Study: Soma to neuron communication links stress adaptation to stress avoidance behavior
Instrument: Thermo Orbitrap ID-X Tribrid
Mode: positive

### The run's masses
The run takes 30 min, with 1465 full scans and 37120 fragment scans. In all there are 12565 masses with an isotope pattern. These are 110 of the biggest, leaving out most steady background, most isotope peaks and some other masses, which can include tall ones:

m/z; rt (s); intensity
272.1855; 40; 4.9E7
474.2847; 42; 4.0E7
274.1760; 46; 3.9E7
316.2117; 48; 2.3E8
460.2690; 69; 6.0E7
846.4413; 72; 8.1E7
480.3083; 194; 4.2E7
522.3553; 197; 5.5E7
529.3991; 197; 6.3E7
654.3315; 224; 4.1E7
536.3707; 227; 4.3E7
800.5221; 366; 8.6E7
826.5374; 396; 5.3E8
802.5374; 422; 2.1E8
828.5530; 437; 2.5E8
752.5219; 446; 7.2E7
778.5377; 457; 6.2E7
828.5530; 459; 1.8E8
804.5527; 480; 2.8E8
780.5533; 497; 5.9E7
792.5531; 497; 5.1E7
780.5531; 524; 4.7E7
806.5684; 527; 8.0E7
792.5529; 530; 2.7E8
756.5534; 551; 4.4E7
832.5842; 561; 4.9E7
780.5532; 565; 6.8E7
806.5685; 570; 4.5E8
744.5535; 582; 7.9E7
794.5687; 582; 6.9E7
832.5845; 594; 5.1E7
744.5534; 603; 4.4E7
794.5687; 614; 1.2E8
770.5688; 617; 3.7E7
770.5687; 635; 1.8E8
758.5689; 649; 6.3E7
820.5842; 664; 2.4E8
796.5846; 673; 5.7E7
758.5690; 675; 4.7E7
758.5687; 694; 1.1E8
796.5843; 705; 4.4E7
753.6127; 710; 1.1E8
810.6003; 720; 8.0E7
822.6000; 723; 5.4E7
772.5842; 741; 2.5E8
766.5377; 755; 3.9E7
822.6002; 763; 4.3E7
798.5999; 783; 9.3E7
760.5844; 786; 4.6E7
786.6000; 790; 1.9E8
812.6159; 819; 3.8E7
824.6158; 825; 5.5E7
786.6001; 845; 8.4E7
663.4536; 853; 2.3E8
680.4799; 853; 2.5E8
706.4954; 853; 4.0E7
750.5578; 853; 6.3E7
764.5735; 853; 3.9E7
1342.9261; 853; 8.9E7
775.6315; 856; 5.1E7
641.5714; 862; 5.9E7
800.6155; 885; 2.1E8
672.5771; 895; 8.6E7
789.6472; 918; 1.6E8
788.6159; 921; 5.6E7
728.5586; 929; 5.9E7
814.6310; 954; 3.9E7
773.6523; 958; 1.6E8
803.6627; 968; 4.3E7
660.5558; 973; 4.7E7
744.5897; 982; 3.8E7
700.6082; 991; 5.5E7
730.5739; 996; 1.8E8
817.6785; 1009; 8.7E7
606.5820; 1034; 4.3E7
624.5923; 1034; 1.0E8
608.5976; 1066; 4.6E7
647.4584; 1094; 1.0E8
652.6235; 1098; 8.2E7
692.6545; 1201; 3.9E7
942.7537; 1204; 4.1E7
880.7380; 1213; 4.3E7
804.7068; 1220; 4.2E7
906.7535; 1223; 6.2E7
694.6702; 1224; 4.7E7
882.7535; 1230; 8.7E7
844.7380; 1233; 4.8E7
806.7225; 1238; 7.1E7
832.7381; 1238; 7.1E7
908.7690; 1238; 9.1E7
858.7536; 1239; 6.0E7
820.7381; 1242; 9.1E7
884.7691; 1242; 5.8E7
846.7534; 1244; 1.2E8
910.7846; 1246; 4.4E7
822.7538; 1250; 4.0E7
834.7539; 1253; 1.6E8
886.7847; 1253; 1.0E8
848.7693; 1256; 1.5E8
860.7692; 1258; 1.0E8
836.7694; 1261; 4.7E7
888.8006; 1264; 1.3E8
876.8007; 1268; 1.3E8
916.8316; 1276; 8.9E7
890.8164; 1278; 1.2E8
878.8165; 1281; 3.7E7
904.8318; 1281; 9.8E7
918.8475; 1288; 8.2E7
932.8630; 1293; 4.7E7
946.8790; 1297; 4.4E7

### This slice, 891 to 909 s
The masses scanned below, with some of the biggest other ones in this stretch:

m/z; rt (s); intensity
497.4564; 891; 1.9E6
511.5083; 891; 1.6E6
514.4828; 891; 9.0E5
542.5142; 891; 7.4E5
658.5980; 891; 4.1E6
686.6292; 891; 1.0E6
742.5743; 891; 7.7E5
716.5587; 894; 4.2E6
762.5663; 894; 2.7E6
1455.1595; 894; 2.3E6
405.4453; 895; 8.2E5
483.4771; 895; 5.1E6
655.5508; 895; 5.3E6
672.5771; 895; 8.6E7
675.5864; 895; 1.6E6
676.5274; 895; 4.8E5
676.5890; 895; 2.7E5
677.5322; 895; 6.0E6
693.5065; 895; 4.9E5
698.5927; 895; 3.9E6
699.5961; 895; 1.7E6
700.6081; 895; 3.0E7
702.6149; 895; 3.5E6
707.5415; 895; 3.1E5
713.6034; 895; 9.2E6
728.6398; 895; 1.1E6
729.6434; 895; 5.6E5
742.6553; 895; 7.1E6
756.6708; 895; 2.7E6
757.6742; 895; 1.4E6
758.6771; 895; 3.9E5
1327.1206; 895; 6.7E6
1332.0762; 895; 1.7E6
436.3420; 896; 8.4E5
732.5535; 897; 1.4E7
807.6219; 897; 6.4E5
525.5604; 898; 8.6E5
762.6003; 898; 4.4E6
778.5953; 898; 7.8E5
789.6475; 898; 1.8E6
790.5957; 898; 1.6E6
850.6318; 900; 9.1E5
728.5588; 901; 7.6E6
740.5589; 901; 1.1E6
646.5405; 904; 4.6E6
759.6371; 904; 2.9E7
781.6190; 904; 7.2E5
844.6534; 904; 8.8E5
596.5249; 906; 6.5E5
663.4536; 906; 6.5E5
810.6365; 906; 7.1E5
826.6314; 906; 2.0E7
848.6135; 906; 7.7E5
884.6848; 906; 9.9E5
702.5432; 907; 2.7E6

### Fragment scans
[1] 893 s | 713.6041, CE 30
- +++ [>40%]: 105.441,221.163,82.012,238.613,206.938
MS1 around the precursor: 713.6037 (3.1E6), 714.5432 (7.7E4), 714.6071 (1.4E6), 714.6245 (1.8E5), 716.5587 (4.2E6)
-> Tentative composition C41H81N2O7+. This ion alone may not settle the call. Much of the strong signal is not assigned to this ion.

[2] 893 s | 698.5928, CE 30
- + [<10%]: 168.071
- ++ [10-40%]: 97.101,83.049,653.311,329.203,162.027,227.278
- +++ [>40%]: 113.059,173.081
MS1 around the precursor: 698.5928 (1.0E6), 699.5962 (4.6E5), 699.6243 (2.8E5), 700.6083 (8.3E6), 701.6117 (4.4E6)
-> Tentative composition C41H80NO7+. This scan alone may not settle the call. Confidence 0.70.
Annotated peaks: 83.049 C5H7O+; 97.101 C7H13+; 113.059 C6H9O2+; 173.081 C8H13O4+

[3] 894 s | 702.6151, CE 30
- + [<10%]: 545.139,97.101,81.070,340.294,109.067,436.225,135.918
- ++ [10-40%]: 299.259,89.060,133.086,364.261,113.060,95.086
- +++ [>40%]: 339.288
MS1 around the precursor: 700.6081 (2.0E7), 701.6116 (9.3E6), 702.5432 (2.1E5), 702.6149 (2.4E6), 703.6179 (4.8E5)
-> Small ions: 97.101 C7H13+, 95.086 C7H11+, 89.060 C4H9O2+, 81.070 C6H9+. Commonly read as 89.060 (polyethylene glycol unit), though other structures fit.

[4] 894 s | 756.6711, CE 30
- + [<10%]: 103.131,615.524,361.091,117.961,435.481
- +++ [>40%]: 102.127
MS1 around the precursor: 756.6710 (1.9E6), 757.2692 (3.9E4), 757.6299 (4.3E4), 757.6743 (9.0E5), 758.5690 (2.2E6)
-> Tentative composition C45H90NO7+. This scan alone may not settle the call. Confidence 0.72.

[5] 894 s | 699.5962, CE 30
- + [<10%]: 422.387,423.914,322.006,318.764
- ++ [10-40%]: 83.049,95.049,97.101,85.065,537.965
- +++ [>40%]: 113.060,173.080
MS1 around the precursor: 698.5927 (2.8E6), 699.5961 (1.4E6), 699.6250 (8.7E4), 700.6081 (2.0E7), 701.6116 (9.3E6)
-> Small ions: 173.080 C8H13O4+, 113.060 C6H9O2+, 97.101 C7H13+, 85.065 C5H9O+, 83.049 C5H7O+.

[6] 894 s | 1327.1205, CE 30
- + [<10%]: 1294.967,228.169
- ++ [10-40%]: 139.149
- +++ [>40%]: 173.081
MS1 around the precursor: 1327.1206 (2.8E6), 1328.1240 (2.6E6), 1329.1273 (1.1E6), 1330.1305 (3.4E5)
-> Ion C78H152NO14+, likely [2M+NH4]+ of C39H74O7; structure open. This ion alone may not settle the call. Confidence 0.86.
Annotated peaks: 173.081 C8H13O4+

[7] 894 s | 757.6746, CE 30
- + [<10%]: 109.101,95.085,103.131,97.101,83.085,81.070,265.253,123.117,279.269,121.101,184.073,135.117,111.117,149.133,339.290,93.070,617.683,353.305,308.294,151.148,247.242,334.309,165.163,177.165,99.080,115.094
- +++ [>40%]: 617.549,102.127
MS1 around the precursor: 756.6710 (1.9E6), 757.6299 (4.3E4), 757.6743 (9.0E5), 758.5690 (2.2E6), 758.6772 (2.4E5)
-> Tentative composition C45H90NO7+. What was isolated is the M+1 isotope of that ion.

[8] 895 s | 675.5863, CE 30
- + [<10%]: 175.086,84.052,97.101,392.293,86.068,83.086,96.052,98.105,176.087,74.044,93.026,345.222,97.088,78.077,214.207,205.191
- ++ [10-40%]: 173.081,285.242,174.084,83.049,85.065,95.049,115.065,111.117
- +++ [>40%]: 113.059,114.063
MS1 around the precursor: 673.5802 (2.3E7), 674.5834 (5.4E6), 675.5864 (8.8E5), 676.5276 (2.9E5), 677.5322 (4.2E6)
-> Small ions: 173.081 C8H13O4+, 113.059 C6H9O2+, 111.117 C8H15+, 97.101 C7H13+, 95.049 C6H7O+, 85.065 C5H9O+, 83.086 C6H11+, 83.049 C5H7O+.

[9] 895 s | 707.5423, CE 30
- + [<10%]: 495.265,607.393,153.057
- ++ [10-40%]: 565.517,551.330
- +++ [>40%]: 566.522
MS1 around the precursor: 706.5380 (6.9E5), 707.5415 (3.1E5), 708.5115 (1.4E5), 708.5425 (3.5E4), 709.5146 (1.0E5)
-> Ion formula C38H77NO8P+; adduct and structure open. What was isolated is the M+1 isotope of that ion.

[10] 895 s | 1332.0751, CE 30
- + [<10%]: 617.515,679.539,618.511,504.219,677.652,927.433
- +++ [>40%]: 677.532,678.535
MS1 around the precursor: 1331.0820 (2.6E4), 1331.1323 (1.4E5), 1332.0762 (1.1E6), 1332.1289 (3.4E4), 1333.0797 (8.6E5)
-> Appears at about the same time as scan 6, and the two masses fit one molecule, C39H74O7, as [2M+NH4]+ there and [2M+Na]+ here. So this ion is probably C78H148NaO14+.

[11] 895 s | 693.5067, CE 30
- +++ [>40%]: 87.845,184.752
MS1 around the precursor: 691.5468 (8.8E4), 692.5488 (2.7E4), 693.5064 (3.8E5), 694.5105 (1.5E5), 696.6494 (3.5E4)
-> Tentative composition C39H74KO7+. This ion alone may not settle the call. Much of the strong signal is not assigned to this ion.

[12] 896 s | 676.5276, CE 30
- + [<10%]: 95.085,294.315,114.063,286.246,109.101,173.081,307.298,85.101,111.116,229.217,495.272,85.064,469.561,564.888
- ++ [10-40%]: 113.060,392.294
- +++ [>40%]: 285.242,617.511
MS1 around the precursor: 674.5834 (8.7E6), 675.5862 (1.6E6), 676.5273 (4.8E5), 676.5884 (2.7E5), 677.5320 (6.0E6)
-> Small ions: 113.060 C6H9O2+, 95.085 C7H11+.

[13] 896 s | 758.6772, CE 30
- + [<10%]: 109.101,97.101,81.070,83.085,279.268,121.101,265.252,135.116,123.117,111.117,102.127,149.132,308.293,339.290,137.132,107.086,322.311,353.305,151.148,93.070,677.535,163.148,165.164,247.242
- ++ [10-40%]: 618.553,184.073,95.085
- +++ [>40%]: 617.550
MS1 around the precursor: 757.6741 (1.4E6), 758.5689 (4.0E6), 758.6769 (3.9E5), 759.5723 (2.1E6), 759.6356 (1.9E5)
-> Ranked ion formulas (unconfirmed): C45H93NO5P+ 0.11. Small ions: 121.101 C9H13+, 109.101 C8H13+, 97.101 C7H13+, 95.085 C7H11+, 83.085 C6H11+, 81.070 C6H9+. The spectrum may be mixed.

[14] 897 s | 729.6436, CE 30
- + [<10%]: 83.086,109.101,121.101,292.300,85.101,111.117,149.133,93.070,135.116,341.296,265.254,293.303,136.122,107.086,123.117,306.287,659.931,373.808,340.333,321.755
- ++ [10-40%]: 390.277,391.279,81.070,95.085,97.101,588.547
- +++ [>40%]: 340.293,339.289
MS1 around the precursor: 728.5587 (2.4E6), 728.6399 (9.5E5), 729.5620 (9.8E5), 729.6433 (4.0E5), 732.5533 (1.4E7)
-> Small ions: 149.133 C11H17+, 121.101 C9H13+, 111.117 C8H15+, 109.101 C8H13+, 97.101 C7H13+, 95.085 C7H11+, 85.101 C6H13+, 83.086 C6H11+, 81.070 C6H9+. The spectrum may be mixed.

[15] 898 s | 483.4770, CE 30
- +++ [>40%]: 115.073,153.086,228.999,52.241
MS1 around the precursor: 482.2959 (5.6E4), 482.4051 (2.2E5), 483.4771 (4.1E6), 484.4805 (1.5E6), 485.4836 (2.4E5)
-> Tentative composition C31H63O3+. This scan alone may not settle the call. Much of the strong signal is not assigned to this ion.

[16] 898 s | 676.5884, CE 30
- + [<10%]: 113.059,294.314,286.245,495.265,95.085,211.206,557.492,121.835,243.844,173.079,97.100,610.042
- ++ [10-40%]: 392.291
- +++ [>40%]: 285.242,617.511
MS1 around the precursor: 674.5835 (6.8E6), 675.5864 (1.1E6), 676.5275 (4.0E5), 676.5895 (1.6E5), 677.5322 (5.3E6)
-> Ranked ion formulas (unconfirmed): C42H78NO5+ 0.56. Assuming C42H78NO5+: peaks explained: 617.511 C39H69O5+, 557.492 C37H65O3+, 294.314 C20H40N+, 285.242 C17H33O3+, 113.059 C6H9O2+, 95.085 C7H11+. The spectrum may be mixed.

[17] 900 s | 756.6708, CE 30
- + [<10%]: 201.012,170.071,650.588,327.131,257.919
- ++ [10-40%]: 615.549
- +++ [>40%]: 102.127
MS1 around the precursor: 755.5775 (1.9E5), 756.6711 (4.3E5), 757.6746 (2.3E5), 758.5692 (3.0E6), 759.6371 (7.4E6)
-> Tentative composition C45H90NO7+. This scan alone may not settle the call. Confidence 0.72.

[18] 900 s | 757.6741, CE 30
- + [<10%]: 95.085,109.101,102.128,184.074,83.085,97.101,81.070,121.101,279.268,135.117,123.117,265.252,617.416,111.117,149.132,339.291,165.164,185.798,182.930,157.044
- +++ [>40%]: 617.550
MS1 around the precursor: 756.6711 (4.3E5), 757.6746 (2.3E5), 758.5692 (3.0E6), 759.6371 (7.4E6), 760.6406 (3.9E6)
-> Tentative composition C45H90NO7+. What was isolated is the M+1 isotope of that ion.

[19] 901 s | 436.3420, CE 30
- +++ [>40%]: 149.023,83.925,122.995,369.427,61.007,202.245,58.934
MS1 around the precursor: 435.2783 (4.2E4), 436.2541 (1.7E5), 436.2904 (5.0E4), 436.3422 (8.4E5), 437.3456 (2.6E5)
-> Tentative composition C26H46NO4+. Much of the strong signal is not assigned to this ion.

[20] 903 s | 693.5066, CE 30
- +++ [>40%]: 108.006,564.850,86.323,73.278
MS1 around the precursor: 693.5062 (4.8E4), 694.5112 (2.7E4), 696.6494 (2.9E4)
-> Tentative composition C39H74KO7+. This ion alone may not settle the call. Much of the strong signal is not assigned to this ion.

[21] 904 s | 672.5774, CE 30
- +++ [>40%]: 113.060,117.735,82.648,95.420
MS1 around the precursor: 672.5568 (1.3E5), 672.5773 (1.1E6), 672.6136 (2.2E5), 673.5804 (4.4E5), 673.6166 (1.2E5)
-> Elutes with scan 11, and together they fit one molecule, C39H74O7, as [M+K]+ there and [M+NH4]+ here. The ion is then C39H78NO7+.

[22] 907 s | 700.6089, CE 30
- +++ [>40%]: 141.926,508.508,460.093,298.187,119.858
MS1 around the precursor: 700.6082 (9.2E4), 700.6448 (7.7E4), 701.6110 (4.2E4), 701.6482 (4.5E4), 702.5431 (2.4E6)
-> Ion formula C41H82NO7+; adduct and structure open. This scan alone may not settle the call. Much of the strong signal is not assigned to this ion. The spectrum may be mixed.

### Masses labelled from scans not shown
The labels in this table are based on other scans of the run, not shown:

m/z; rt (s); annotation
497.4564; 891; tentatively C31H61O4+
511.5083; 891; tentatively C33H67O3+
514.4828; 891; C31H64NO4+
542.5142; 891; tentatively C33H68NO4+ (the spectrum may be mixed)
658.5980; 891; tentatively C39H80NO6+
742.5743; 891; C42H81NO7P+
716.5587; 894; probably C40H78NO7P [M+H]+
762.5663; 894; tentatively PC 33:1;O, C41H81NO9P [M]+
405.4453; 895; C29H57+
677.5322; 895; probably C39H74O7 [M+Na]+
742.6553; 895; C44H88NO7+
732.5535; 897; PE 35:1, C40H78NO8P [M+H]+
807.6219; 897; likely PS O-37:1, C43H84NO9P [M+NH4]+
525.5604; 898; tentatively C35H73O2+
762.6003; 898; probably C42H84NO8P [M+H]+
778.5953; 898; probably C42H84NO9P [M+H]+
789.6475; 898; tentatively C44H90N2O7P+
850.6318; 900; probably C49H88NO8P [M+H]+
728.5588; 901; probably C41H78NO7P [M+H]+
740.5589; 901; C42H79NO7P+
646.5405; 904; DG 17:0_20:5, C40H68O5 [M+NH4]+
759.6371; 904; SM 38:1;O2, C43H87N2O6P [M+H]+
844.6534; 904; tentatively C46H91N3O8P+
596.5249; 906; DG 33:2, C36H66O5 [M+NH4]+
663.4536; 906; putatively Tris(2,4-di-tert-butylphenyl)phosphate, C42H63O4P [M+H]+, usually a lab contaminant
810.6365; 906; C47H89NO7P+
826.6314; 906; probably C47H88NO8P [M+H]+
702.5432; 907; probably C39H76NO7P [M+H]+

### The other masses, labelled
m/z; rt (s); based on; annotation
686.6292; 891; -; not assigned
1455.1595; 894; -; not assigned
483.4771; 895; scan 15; tentatively C31H63O3+ (the spectrum may be mixed)
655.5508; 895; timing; probably [M+H]+ of the molecule that gives 677.5322 (C39H74O7)
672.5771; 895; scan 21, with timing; probably [M+NH4]+ of the molecule that gives 677.5322 (C39H74O7)
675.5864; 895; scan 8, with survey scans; probably an isotope peak of 672.5771
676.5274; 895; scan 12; not assigned
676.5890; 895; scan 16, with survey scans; probably an isotope peak of 672.5771
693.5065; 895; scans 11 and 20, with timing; probably [M+K]+ of the molecule that gives 677.5322 (C39H74O7)
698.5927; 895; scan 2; tentatively C41H80NO7+
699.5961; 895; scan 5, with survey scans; probably an isotope peak of 698.5927
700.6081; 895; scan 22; probably C41H82NO7+ (the spectrum may be mixed)
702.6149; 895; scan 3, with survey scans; probably an isotope peak of 700.6081
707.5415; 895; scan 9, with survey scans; probably an isotope peak of 706.5379
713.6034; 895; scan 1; tentatively C41H81N2O7+ (the spectrum may be mixed)
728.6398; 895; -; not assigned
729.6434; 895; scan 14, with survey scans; probably an isotope peak of 728.6398
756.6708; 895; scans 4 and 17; tentatively C45H90NO7+
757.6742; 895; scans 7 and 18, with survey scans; probably an isotope peak of 756.6708
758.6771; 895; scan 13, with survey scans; probably an isotope peak of 756.6708
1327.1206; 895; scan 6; probably C39H74O7 [2M+NH4]+
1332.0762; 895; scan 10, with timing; probably [2M+Na]+ of the molecule that gives 677.5322 (C39H74O7)
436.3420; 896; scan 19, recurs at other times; tentatively C26H46NO4+ (the spectrum may be mixed) (perhaps background, or a peak's tail)
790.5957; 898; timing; probably [M+H]+ of the molecule that gives 807.6219 (likely PS O-37:1)
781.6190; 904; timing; probably [M+Na]+ of the molecule that gives 759.6371 (SM 38:1;O2)
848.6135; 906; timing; probably [M+Na]+ of the molecule that gives 826.6314 (C47H88NO8P)
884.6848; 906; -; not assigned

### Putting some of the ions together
- At 895 s, 5 masses probably come from one molecule, C39H74O7: 677.5322 [M+Na]+, 655.5508 [M+H]+, 672.5771 [M+NH4]+, 693.5065 [M+K]+ and 1332.0762 [2M+Na]+.
- At 897 s, 2 masses probably come from one molecule, likely PS O-37:1 (C43H84NO9P): 807.6219 [M+NH4]+ and 790.5957 [M+H]+.
- At 904 s, 2 masses probably come from one molecule, SM 38:1;O2 (C43H87N2O6P): 759.6371 [M+H]+ and 781.6190 [M+Na]+.
- At 906 s, 2 masses probably come from one molecule, C47H88NO8P: 826.6314 [M+H]+ and 848.6135 [M+Na]+.